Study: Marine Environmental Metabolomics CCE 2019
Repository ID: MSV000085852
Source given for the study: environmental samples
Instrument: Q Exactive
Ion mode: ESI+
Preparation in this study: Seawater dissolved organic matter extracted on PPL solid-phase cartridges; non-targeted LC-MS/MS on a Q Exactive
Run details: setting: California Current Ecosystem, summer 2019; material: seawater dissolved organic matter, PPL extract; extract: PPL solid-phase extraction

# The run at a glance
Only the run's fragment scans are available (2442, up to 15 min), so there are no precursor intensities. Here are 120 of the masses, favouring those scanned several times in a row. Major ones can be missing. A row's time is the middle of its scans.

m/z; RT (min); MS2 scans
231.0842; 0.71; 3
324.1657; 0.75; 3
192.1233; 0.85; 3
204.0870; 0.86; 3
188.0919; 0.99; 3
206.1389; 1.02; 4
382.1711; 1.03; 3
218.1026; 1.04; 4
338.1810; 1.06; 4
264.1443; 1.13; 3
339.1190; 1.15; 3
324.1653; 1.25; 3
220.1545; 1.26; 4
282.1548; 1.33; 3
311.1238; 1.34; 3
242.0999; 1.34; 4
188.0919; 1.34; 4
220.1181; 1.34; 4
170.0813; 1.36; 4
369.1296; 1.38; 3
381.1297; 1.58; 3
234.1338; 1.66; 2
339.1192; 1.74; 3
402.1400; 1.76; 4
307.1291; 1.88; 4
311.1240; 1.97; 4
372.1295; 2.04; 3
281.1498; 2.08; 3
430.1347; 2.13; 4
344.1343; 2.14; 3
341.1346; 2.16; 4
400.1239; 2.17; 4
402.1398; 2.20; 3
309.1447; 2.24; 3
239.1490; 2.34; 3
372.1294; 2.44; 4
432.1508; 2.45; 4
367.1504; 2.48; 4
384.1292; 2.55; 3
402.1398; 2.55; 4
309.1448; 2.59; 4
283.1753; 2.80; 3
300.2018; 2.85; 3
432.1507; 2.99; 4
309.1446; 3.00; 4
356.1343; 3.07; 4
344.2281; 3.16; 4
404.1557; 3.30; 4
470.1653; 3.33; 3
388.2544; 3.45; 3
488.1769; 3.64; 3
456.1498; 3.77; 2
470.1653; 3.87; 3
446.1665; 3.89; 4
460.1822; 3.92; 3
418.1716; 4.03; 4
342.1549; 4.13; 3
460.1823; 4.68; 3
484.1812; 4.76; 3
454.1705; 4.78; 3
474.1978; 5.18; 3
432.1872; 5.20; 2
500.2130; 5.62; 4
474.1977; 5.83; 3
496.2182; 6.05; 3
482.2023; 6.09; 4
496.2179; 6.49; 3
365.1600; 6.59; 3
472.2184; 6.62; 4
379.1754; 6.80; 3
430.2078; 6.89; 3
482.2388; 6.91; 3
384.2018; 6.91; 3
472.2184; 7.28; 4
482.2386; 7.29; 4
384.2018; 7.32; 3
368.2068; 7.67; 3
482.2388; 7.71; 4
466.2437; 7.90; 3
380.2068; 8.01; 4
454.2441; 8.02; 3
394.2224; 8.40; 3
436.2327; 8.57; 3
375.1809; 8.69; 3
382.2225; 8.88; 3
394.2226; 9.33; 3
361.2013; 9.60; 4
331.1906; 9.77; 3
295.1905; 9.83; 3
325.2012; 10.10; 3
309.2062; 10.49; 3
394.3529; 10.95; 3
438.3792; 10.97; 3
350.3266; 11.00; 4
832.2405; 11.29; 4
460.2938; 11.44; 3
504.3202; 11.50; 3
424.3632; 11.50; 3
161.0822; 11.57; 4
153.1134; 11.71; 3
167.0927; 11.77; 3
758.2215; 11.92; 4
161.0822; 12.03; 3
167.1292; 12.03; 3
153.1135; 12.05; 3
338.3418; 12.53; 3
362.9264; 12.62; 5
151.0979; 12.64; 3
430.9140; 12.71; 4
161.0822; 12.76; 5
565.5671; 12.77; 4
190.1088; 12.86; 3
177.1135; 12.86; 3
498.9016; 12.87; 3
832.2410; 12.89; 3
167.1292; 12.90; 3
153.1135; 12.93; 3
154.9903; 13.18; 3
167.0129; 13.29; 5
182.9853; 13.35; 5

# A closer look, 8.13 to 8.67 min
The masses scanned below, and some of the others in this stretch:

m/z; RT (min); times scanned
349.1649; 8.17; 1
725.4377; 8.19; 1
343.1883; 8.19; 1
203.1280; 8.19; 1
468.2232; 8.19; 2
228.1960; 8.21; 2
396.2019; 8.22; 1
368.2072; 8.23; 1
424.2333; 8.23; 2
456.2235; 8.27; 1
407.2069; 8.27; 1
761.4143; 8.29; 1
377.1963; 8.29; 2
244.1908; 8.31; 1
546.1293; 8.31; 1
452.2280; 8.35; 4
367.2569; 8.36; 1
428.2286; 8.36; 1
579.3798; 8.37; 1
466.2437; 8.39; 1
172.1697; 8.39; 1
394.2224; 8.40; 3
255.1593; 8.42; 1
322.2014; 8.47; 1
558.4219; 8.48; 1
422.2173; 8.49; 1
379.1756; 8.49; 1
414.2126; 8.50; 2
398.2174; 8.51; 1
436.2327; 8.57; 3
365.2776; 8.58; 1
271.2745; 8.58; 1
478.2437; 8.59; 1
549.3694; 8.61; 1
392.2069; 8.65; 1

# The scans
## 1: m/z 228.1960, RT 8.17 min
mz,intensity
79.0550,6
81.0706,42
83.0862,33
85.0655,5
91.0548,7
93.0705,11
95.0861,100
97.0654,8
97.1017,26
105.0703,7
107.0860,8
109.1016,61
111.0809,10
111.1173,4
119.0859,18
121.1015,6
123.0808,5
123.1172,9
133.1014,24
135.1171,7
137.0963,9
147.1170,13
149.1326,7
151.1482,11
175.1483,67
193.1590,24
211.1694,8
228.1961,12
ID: Composition C13H26NO2+; not identified further. Likely class: Fatty Acyls.
Annotated peaks: 79.0550 = C6H7+; 81.0706 = C6H9+ (C7H17NO2 lost); 83.0862 = C6H11+ (C7H15NO2 lost); 85.0655 = C5H9O+ (C8H17NO lost); 91.0548 = C7H7+; 93.0705 = C7H9+; 95.0861 = C7H11+ (C6H15NO2 lost); 97.0654 = C6H9O+ (C7H17NO lost); 97.1017 = C7H13+ (C6H13NO2 lost); 105.0703 = C8H9+; 107.0860 = C8H11+; 109.1016 = C8H13+ (C5H13NO2 lost); 111.0809 = C7H11O+ (C6H15NO lost); 111.1173 = C8H15+ (C5H11NO2 lost); 119.0859 = C9H11+; 121.1015 = C9H13+; 123.0808 = C8H11O+; 123.1172 = C9H15+ (C4H11NO2 lost); 133.1014 = C10H13+; 135.1171 = C10H15+; 147.1170 = C11H15+; 149.1326 = C11H17+; 151.1482 = C11H19+ (C2H7NO2 lost); 175.1483 = C13H19+ (2 H2O + NH3 lost); 193.1590 = C13H21O+ (H2O + NH3 lost); 211.1694 = C13H23O2+ (NH3 lost); 228.1961 = precursor

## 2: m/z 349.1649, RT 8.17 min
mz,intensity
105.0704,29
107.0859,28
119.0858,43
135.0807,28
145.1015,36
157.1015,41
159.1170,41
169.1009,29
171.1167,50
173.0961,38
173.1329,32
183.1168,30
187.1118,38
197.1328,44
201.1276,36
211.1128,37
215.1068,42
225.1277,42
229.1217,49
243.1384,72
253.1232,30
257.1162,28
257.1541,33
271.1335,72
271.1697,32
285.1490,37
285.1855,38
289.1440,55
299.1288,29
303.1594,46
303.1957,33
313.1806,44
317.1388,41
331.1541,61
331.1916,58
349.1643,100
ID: Composition C19H25O6+; not identified further.
Annotated peaks: 105.0704 = C8H9+; 107.0859 = C8H11+; 119.0858 = C9H11+; 135.0807 = C9H11O+; 145.1015 = C11H13+; 157.1015 = C12H13+ (C7H12O6 lost); 159.1170 = C12H15+ (C7H10O6 lost); 169.1009 = C13H13+ (C6H12O6 lost); 171.1167 = C13H15+ (C6H10O6 lost); 173.0961 = C12H13O+ (C7H12O5 lost); 173.1329 = C13H17+ (C6H8O6 lost); 183.1168 = C14H15+ (C5H10O6 lost); 187.1118 = C13H15O+ (C6H10O5 lost); 197.1328 = C15H17+ (C4H8O6 lost); 201.1276 = C14H17O+ (C5H8O5 lost); 211.1128 = C15H15O+ (C4H10O5 lost); 215.1068 = C14H15O2+ (C5H10O4 lost); 225.1277 = C16H17O+ (C3H8O5 lost); 243.1384 = C16H19O2+ (C3H6O4 lost); 253.1232 = C17H17O2+; 257.1541 = C17H21O2+ (C2H4O4 lost); 271.1335 = C17H19O3+ (C2H6O3 lost); 271.1697 = C18H23O2+ (CH2O4 lost); 285.1490 = C18H21O3+ (CH2O2 + H2O lost); 289.1440 = C17H21O4+ (C2H4O2 lost); 299.1288 = C18H19O4+; 303.1594 = C18H23O4+ (CH2O2 lost); 317.1388 = C18H21O5+ (CH4O lost); 331.1541 = C19H23O5+ (H2O lost); 349.1643 = precursor

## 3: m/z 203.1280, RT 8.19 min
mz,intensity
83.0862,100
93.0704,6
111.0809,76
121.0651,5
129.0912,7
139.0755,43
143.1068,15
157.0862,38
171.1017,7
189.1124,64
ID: Ion C10H19O4+, likely [M+H]+ of C10H18O4; structure open. Likely class: Fatty Acyls.
Annotated peaks: 83.0862 = C6H11+ (C4H8O4 lost); 93.0704 = C7H9+; 111.0809 = C7H11O+ (C3H8O3 lost); 121.0651 = C8H9O+; 129.0912 = C7H13O2+ (C3H6O2 lost); 139.0755 = C8H11O2+; 143.1068 = C8H15O2+ (C2H4O2 lost); 157.0862 = C8H13O3+ (C2H6O lost); 171.1017 = C9H15O3+ (CH4O lost); 189.1124 = C9H17O4+ (CH2 lost)
Ranked candidates for C10H18O4 [M+H]+: 8-ethoxy-8-oxooctanoic acid, CCOC(=O)CCCCCCC(=O)O: 18%; Dimethyl suberate, COC(=O)CCCCCCC(=O)OC: 13%; Sebacic acid, O=C(O)CCCCCCCCC(=O)O: 9%; COC(=O)CCCCCCCC(=O)O: 8%; none of these: 52%

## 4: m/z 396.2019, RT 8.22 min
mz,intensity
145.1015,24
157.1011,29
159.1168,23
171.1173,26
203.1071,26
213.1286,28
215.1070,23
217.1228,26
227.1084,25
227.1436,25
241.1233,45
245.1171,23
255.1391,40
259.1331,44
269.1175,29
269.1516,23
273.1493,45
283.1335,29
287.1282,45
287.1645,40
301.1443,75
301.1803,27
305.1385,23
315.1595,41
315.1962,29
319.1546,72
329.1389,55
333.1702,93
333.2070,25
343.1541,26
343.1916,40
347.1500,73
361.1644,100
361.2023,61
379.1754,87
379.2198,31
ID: Ion C20H30NO7+, likely [M+NH4]+ of C20H26O7; structure open.
Annotated peaks: 145.1015 = C11H13+; 157.1011 = C12H13+; 159.1168 = C12H15+; 171.1173 = C13H15+; 203.1071 = C13H15O2+ (C7H15NO5 lost); 213.1286 = C15H17O+ (C5H13NO6 lost); 215.1070 = C14H15O2+ (C6H15NO5 lost); 217.1228 = C14H17O2+ (C6H13NO5 lost); 227.1436 = C16H19O+ (C4H11NO6 lost); 255.1391 = C17H19O2+; 259.1331 = C16H19O3+ (C4H11NO4 lost); 269.1175 = C17H17O3+; 273.1493 = C17H21O3+ (C3H9NO4 lost); 283.1335 = C18H19O3+; 287.1282 = C17H19O4+; 287.1645 = C18H23O3+ (C2H7NO4 lost); 301.1443 = C18H21O4+; 301.1803 = C19H25O3+ (CH5NO4 lost); 305.1385 = C17H21O5+ (C3H9NO2 lost); 315.1595 = C19H23O4+; 319.1546 = C18H23O5+ (C2H7NO2 lost); 329.1389 = C19H21O5+; 333.1702 = C19H25O5+ (CH5NO2 lost); 343.1541 = C20H23O5+ (2 H2O + NH3 lost); 347.1500 = C19H23O6+; 379.1754 = C20H27O7+ (NH3 lost)

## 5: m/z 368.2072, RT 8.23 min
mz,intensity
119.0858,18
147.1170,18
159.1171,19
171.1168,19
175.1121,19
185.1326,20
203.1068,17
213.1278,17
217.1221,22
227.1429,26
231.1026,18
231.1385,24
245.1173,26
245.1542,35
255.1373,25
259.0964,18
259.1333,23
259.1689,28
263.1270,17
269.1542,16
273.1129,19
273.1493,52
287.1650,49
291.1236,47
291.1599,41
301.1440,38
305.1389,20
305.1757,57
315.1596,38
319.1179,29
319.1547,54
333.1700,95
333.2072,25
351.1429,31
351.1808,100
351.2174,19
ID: Ion C19H30NO6+, likely [M+NH4]+ of C19H26O6; structure open.
Annotated peaks: 119.0858 = C9H11+; 147.1170 = C11H15+; 159.1171 = C12H15+; 171.1168 = C13H15+ (C6H15NO6 lost); 175.1121 = C12H15O+ (C7H15NO5 lost); 185.1326 = C14H17+ (C5H13NO6 lost); 203.1068 = C13H15O2+ (C6H15NO4 lost); 231.1385 = C15H19O2+ (C4H11NO4 lost); 245.1542 = C16H21O2+ (C3H9NO4 lost); 259.1333 = C16H19O3+; 269.1542 = C18H21O2+; 273.1129 = C16H17O4+; 273.1493 = C17H21O3+; 287.1650 = C18H23O3+; 291.1236 = C16H19O5+; 291.1599 = C17H23O4+ (C2H7NO2 lost); 301.1440 = C18H21O4+; 305.1389 = C17H21O5+; 305.1757 = C18H25O4+ (CH5NO2 lost); 315.1596 = C19H23O4+ (2 H2O + NH3 lost); 319.1547 = C18H23O5+; 333.1700 = C19H25O5+ (H2O + NH3 lost); 351.1808 = C19H27O6+ (NH3 lost)

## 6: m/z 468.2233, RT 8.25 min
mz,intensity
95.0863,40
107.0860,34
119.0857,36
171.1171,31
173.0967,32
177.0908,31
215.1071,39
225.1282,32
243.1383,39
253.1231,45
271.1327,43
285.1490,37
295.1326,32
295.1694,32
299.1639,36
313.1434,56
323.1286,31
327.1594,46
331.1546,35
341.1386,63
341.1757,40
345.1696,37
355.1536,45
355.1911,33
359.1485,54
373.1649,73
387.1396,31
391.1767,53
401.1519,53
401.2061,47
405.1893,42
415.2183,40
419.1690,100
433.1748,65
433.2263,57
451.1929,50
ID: Composition C23H34NO9+; not identified further.
Annotated peaks: 95.0863 = C7H11+; 107.0860 = C8H11+; 119.0857 = C9H11+; 171.1171 = C13H15+; 173.0967 = C12H13O+; 177.0908 = C11H13O2+; 215.1071 = C14H15O2+; 225.1282 = C16H17O+; 243.1383 = C16H19O2+; 253.1231 = C17H17O2+; 285.1490 = C18H21O3+ (C5H13NO6 lost); 295.1694 = C20H23O2+; 323.1286 = C20H19O4+; 327.1594 = C20H23O4+; 331.1546 = C19H23O5+ (C4H11NO4 lost); 341.1386 = C20H21O5+; 341.1757 = C21H25O4+; 355.1911 = C22H27O4+; 373.1649 = C21H25O6+; 391.1767 = C21H27O7+ (C2H7NO2 lost); 401.2061 = C19H31NO8+•

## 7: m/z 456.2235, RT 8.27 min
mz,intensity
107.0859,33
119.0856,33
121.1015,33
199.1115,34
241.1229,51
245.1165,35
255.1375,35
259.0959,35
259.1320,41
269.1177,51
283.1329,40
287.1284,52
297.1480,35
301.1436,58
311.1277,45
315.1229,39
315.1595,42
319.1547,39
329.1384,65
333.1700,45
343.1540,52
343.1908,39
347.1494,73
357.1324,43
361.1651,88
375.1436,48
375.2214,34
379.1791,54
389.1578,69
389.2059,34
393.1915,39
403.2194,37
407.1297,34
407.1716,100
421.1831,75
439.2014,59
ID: Composition C22H34NO9+; not identified further.

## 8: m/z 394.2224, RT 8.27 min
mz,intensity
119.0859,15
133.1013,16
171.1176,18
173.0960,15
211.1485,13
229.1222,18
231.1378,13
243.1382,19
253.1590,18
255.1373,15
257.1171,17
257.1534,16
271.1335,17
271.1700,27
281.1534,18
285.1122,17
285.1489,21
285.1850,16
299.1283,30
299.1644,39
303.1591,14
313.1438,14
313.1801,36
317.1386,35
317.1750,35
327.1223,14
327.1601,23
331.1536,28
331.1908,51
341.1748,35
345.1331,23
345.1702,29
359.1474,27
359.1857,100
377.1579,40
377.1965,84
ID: Ion C21H32NO6+, likely [M+NH4]+ of C21H28O6; structure open.
Annotated peaks: 119.0859 = C9H11+; 133.1013 = C10H13+; 171.1176 = C13H15+; 173.0960 = C12H13O+; 211.1485 = C16H19+ (C5H13NO6 lost); 243.1382 = C16H19O2+ (C5H13NO4 lost); 253.1590 = C18H21O+; 271.1700 = C18H23O2+ (C3H9NO4 lost); 285.1489 = C18H21O3+; 285.1850 = C19H25O2+ (C2H7NO4 lost); 299.1283 = C18H19O4+; 299.1644 = C19H23O3+; 303.1591 = C18H23O4+ (C3H9NO2 lost); 313.1438 = C19H21O4+; 313.1801 = C20H25O3+; 317.1386 = C18H21O5+; 317.1750 = C19H25O4+ (C2H7NO2 lost); 327.1601 = C20H23O4+; 331.1908 = C20H27O4+ (CH5NO2 lost); 341.1748 = C21H25O4+ (2 H2O + NH3 lost); 345.1702 = C20H25O5+; 359.1857 = C21H27O5+ (H2O + NH3 lost); 377.1965 = C21H29O6+ (NH3 lost)

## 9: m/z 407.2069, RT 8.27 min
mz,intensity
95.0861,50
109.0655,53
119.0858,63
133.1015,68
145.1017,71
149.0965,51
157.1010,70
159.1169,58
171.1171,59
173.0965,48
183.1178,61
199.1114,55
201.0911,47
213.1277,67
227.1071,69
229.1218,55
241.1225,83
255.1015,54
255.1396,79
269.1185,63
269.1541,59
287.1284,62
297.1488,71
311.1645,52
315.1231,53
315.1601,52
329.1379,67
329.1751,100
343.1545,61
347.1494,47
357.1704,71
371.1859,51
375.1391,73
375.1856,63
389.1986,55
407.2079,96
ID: Ion C22H31O7+, likely [M+H]+ of C22H30O7; structure open.
Annotated peaks: 95.0861 = C7H11+; 109.0655 = C7H9O+; 119.0858 = C9H11+; 133.1015 = C10H13+; 145.1017 = C11H13+; 149.0965 = C10H13O+; 157.1010 = C12H13+; 159.1169 = C12H15+; 171.1171 = C13H15+; 173.0965 = C12H13O+; 183.1178 = C14H15+; 201.0911 = C13H13O2+; 213.1277 = C15H17O+ (C7H14O6 lost); 227.1071 = C15H15O2+ (C7H16O5 lost); 241.1225 = C16H17O2+ (C6H14O5 lost); 255.1396 = C17H19O2+ (C5H12O5 lost); 269.1541 = C18H21O2+ (C4H10O5 lost); 287.1284 = C17H19O4+ (C5H12O3 lost); 297.1488 = C19H21O3+; 311.1645 = C20H23O3+; 315.1601 = C19H23O4+ (C3H8O3 lost); 329.1751 = C20H25O4+ (C2H6O3 lost); 343.1545 = C20H23O5+; 347.1494 = C19H23O6+ (C3H8O lost); 357.1704 = C21H25O5+; 371.1859 = C22H27O5+ (2 H2O lost); 389.1986 = C22H29O6+ (H2O lost); 407.2079 = precursor

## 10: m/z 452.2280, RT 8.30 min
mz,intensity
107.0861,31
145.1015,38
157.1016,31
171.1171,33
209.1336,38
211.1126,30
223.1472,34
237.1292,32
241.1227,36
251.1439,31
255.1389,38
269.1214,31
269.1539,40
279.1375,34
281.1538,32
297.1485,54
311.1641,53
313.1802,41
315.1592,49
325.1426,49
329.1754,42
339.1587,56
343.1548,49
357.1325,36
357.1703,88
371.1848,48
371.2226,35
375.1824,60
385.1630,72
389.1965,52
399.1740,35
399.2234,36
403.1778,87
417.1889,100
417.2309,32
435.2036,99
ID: Composition C23H34NO8+; not identified further.
Annotated peaks: 107.0861 = C8H11+; 145.1015 = C11H13+; 157.1016 = C12H13+; 171.1171 = C13H15+; 209.1336 = C16H17+; 211.1126 = C15H15O+; 237.1292 = C17H17O+; 241.1227 = C16H17O2+; 255.1389 = C17H19O2+ (C6H15NO6 lost); 269.1539 = C18H21O2+ (C5H13NO6 lost); 313.1802 = C20H25O3+ (C3H9NO5 lost); 315.1592 = C19H23O4+ (C4H11NO4 lost); 329.1754 = C20H25O4+ (C3H9NO4 lost); 343.1548 = C20H23O5+; 357.1703 = C21H25O5+; 375.1824 = C21H27O6+ (C2H7NO2 lost); 389.1965 = C22H29O6+ (CH5NO2 lost); 403.1778 = C22H27O7+; 435.2036 = C23H31O8+ (NH3 lost)

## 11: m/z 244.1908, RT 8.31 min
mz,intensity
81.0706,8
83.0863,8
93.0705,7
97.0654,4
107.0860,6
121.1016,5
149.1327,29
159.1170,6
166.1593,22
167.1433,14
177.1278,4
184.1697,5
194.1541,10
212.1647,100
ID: Ion C13H26NO3+, likely [M+H]+ of C13H25NO3; structure open. Likely class: Fatty Acyls.
Annotated peaks: 81.0706 = C6H9+ (C7H17NO3 lost); 83.0863 = C6H11+ (C7H15NO3 lost); 93.0705 = C7H9+; 97.0654 = C6H9O+ (C7H17NO2 lost); 107.0860 = C8H11+; 121.1016 = C9H13+; 149.1327 = C11H17+; 159.1170 = C12H15+; 166.1593 = C11H20N+ (C2H6O3 lost); 167.1433 = C11H19O+ (C2H7NO2 lost); 177.1278 = C12H17O+; 184.1697 = C11H22NO+ (C2H4O2 lost); 194.1541 = C12H20NO+; 212.1647 = C12H22NO2+ (CH4O lost)

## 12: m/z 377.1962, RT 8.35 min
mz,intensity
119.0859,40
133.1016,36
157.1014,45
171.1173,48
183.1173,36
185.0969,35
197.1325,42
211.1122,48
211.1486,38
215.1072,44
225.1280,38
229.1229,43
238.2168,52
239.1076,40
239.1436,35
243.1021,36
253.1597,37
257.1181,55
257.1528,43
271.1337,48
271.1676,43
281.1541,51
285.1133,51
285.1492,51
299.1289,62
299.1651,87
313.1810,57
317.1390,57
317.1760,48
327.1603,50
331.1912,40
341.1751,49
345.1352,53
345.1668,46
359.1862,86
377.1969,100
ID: Composition C21H29O6+; not identified further.
Annotated peaks: 119.0859 = C9H11+; 133.1016 = C10H13+; 157.1014 = C12H13+; 171.1173 = C13H15+; 183.1173 = C14H15+ (C7H14O6 lost); 185.0969 = C13H13O+ (C8H16O5 lost); 197.1325 = C15H17+ (C6H12O6 lost); 211.1122 = C15H15O+ (C6H14O5 lost); 211.1486 = C16H19+ (C5H10O6 lost); 215.1072 = C14H15O2+ (C7H14O4 lost); 225.1280 = C16H17O+ (C5H12O5 lost); 229.1229 = C15H17O2+ (C6H12O4 lost); 239.1436 = C17H19O+ (C4H10O5 lost); 243.1021 = C15H15O3+ (C6H14O3 lost); 253.1597 = C18H21O+ (C3H8O5 lost); 257.1181 = C16H17O3+ (C5H12O3 lost); 271.1337 = C17H19O3+ (C4H10O3 lost); 281.1541 = C19H21O2+; 285.1492 = C18H21O3+ (C3H8O3 lost); 299.1289 = C18H19O4+; 299.1651 = C19H23O3+ (C2H6O3 lost); 313.1810 = C20H25O3+ (CH2O2 + H2O lost); 317.1390 = C18H21O5+ (C3H8O lost); 317.1760 = C19H25O4+ (C2H4O2 lost); 327.1603 = C20H23O4+; 331.1912 = C20H27O4+ (CH2O2 lost); 341.1751 = C21H25O4+ (2 H2O lost); 359.1862 = C21H27O5+ (H2O lost); 377.1969 = precursor

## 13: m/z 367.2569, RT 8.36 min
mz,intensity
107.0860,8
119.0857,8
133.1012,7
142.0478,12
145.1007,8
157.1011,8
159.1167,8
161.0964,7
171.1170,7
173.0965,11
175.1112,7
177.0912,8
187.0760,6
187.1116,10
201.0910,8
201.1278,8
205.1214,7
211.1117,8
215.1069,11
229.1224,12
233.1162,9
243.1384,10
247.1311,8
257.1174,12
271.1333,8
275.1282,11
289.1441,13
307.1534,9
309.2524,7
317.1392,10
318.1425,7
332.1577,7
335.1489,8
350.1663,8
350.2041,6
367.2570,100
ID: Tentative composition C18H36N2NaO4+. This ion alone may not settle the call.

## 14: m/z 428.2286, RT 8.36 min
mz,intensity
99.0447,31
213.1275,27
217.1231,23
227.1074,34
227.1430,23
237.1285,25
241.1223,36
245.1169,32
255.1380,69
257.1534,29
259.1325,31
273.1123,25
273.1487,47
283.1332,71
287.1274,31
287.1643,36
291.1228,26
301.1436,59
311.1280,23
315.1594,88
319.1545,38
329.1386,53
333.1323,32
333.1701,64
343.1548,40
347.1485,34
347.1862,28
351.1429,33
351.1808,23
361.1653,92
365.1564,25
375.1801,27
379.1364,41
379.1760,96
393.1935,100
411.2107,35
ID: Ion C21H34NO8+, likely [M+NH4]+ of C21H30O8; structure open.
Annotated peaks: 99.0447 = C5H7O2+; 213.1275 = C15H17O+; 217.1231 = C14H17O2+; 227.1074 = C15H15O2+; 227.1430 = C16H19O+; 283.1332 = C18H19O3+; 287.1643 = C18H23O3+; 301.1436 = C18H21O4+; 311.1280 = C19H19O4+; 315.1594 = C19H23O4+; 319.1545 = C18H23O5+; 329.1386 = C19H21O5+; 333.1701 = C19H25O5+; 343.1548 = C20H23O5+; 347.1862 = C20H27O5+; 351.1808 = C19H27O6+ (C2H7NO2 lost); 361.1653 = C20H25O6+; 379.1760 = C20H27O7+; 393.1935 = C21H29O7+ (H2O + NH3 lost)

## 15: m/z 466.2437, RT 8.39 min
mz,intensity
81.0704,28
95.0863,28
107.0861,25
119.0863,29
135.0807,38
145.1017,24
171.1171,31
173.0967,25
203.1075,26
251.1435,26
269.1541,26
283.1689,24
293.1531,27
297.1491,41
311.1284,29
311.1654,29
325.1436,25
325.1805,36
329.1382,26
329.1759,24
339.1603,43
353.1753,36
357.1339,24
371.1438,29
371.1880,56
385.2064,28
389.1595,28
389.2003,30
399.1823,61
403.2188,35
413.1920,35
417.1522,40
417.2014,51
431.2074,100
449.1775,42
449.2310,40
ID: Ion C24H36NO8+, likely [M+NH4]+ of C24H32O8; structure open.
Annotated peaks: 81.0704 = C6H9+; 95.0863 = C7H11+; 107.0861 = C8H11+; 119.0863 = C9H11+; 135.0807 = C9H11O+; 145.1017 = C11H13+; 171.1171 = C13H15+; 173.0967 = C12H13O+; 203.1075 = C13H15O2+; 251.1435 = C18H19O+; 269.1541 = C18H21O2+ (C6H15NO6 lost); 325.1805 = C21H25O3+; 329.1759 = C20H25O4+ (C4H11NO4 lost); 339.1603 = C21H23O4+; 353.1753 = C22H25O4+; 371.1880 = C22H27O5+; 399.1823 = C23H27O6+; 431.2074 = C24H31O7+ (H2O + NH3 lost)

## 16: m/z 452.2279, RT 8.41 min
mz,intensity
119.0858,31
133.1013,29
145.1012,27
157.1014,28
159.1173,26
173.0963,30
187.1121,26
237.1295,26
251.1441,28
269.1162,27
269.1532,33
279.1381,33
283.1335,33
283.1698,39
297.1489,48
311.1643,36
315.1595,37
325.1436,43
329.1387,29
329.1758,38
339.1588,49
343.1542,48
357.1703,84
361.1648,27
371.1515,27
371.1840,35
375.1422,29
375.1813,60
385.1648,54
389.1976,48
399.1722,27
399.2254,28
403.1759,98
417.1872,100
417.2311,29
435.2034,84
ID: Composition C23H34NO8+; not identified further. Likely class: Prenol lipids.
Annotated peaks: 119.0858 = C9H11+; 133.1013 = C10H13+; 145.1012 = C11H13+; 157.1014 = C12H13+; 159.1173 = C12H15+; 173.0963 = C12H13O+; 187.1121 = C13H15O+; 283.1698 = C19H23O2+ (C4H11NO6 lost); 311.1643 = C20H23O3+; 315.1595 = C19H23O4+ (C4H11NO4 lost); 325.1436 = C20H21O4+; 329.1758 = C20H25O4+ (C3H9NO4 lost); 343.1542 = C20H23O5+; 357.1703 = C21H25O5+; 361.1648 = C20H25O6+ (C3H9NO2 lost); 371.1515 = C21H23O6+; 375.1813 = C21H27O6+ (C2H7NO2 lost); 385.1648 = C22H25O6+; 389.1976 = C22H29O6+ (CH5NO2 lost); 399.2254 = C20H33NO7+•; 403.1759 = C22H27O7+; 435.2034 = C23H31O8+ (NH3 lost)

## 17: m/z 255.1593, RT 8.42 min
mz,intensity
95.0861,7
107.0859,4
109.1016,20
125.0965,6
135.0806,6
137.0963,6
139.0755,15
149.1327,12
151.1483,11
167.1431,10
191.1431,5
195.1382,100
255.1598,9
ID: Composition C14H23O4+; not identified further.
Annotated peaks: 95.0861 = C7H11+ (C7H12O4 lost); 107.0859 = C8H11+ (C6H12O4 lost); 109.1016 = C8H13+ (C6H10O4 lost); 125.0965 = C8H13O+ (C6H10O3 lost); 135.0806 = C9H11O+ (C5H12O3 lost); 137.0963 = C9H13O+ (C5H10O3 lost); 139.0755 = C8H11O2+ (C6H12O2 lost); 149.1327 = C11H17+ (C3H6O4 lost); 151.1483 = C11H19+ (C3H4O4 lost); 167.1431 = C11H19O+ (C3H4O3 lost); 191.1431 = C13H19O+ (CH2O2 + H2O lost); 195.1382 = C12H19O2+ (C2H4O2 lost); 255.1598 = precursor

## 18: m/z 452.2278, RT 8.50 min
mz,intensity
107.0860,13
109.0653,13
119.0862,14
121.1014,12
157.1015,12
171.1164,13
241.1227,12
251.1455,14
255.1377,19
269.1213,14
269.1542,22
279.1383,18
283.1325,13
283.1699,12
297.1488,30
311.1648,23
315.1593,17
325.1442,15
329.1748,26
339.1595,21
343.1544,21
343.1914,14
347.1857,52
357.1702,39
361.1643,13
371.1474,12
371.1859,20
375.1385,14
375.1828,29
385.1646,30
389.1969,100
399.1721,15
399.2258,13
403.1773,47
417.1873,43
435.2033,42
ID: Ion C23H34NO8+, likely [M+NH4]+ of C23H30O8; structure open. Likely class: Prenol lipids.
Annotated peaks: 107.0860 = C8H11+; 109.0653 = C7H9O+; 119.0862 = C9H11+; 121.1014 = C9H13+; 157.1015 = C12H13+; 241.1227 = C16H17O2+; 269.1542 = C18H21O2+ (C5H13NO6 lost); 283.1699 = C19H23O2+ (C4H11NO6 lost); 311.1648 = C20H23O3+; 315.1593 = C19H23O4+ (C4H11NO4 lost); 325.1442 = C20H21O4+; 329.1748 = C20H25O4+ (C3H9NO4 lost); 339.1595 = C21H23O4+; 343.1544 = C20H23O5+; 343.1914 = C21H27O4+ (C2H7NO4 lost); 347.1857 = C20H27O5+ (C3H7NO3 lost); 357.1702 = C21H25O5+; 371.1859 = C22H27O5+; 375.1828 = C21H27O6+ (C2H7NO2 lost); 389.1969 = C22H29O6+ (CH5NO2 lost); 399.2258 = C20H33NO7+•; 403.1773 = C22H27O7+; 435.2033 = C23H31O8+ (NH3 lost)

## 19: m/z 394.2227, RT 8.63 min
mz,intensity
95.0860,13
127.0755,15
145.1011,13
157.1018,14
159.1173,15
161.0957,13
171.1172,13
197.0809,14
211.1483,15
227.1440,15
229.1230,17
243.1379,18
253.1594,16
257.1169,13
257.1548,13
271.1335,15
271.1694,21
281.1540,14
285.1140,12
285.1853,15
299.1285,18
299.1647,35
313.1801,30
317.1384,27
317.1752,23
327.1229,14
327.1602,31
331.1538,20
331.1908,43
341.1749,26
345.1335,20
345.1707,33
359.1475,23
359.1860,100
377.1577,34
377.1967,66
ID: Ion C21H32NO6+, likely [M+NH4]+ of C21H28O6; structure open.
Annotated peaks: 95.0860 = C7H11+; 127.0755 = C7H11O2+; 145.1011 = C11H13+; 157.1018 = C12H13+; 159.1173 = C12H15+; 171.1172 = C13H15+; 197.0809 = C10H13O4+ (C11H19NO2 lost); 211.1483 = C16H19+ (C5H13NO6 lost); 227.1440 = C16H19O+ (C5H13NO5 lost); 229.1230 = C15H17O2+ (C6H15NO4 lost); 253.1594 = C18H21O+; 257.1548 = C17H21O2+ (C4H11NO4 lost); 271.1694 = C18H23O2+ (C3H9NO4 lost); 281.1540 = C19H21O2+; 285.1853 = C19H25O2+ (C2H7NO4 lost); 299.1285 = C18H19O4+; 299.1647 = C19H23O3+; 313.1801 = C20H25O3+; 317.1384 = C18H21O5+; 317.1752 = C19H25O4+ (C2H7NO2 lost); 327.1602 = C20H23O4+; 331.1908 = C20H27O4+ (CH5NO2 lost); 341.1749 = C21H25O4+ (2 H2O + NH3 lost); 345.1707 = C20H25O5+; 359.1860 = C21H27O5+ (H2O + NH3 lost); 377.1967 = C21H29O6+ (NH3 lost)

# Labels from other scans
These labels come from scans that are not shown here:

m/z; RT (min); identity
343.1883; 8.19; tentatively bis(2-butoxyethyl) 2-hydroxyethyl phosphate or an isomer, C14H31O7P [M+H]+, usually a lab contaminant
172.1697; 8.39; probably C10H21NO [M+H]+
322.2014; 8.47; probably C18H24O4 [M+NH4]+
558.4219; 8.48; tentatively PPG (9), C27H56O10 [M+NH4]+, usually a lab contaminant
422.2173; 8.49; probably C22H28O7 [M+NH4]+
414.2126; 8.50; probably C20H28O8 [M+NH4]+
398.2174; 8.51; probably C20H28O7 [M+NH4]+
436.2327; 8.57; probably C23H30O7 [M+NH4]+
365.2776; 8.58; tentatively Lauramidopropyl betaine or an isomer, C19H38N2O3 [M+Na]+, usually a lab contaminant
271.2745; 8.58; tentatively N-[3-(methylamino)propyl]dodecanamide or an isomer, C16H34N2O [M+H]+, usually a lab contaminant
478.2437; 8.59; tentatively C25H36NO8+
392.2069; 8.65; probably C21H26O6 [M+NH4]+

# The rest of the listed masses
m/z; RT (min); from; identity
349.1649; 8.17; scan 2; C19H25O6+
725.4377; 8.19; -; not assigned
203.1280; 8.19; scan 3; probably C10H18O4 [M+H]+
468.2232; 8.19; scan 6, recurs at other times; C23H34NO9+ (perhaps background, or a peak's tail)
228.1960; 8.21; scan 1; C13H26NO2+
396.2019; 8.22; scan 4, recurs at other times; probably C20H26O7 [M+NH4]+ (perhaps background, or a peak's tail)
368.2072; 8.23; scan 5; probably C19H26O6 [M+NH4]+
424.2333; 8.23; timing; probably [M+NH4]+ of the molecule that gives 407.2069 (C22H30O7)
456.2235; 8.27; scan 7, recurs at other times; probably C22H34NO9+ (perhaps background, or a peak's tail)
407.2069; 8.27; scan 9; probably C22H30O7 [M+H]+
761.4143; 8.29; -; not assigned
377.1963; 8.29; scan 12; C21H29O6+
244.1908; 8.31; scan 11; probably C13H25NO3 [M+H]+
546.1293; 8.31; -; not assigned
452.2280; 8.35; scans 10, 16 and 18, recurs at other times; probably C23H30O8 [M+NH4]+ (perhaps background, or a peak's tail)
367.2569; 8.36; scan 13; tentatively C18H36N2NaO4+
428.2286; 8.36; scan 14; probably C21H30O8 [M+NH4]+
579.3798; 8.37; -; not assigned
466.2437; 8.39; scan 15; probably C24H32O8 [M+NH4]+
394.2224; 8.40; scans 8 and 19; probably C21H28O6 [M+NH4]+
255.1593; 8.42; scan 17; C14H23O4+
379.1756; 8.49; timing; probably [M+H-H2O]+ of the molecule that gives 414.2126 (C20H28O8)
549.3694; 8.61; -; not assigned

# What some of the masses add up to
- At 8.27 min, 2 masses probably come from one molecule, C22H30O7: 407.2069 [M+H]+ and 424.2333 [M+NH4]+.
- At 8.50 min, 2 masses probably come from one molecule, C20H28O8: 414.2126 [M+NH4]+ and 379.1756 [M+H-H2O]+.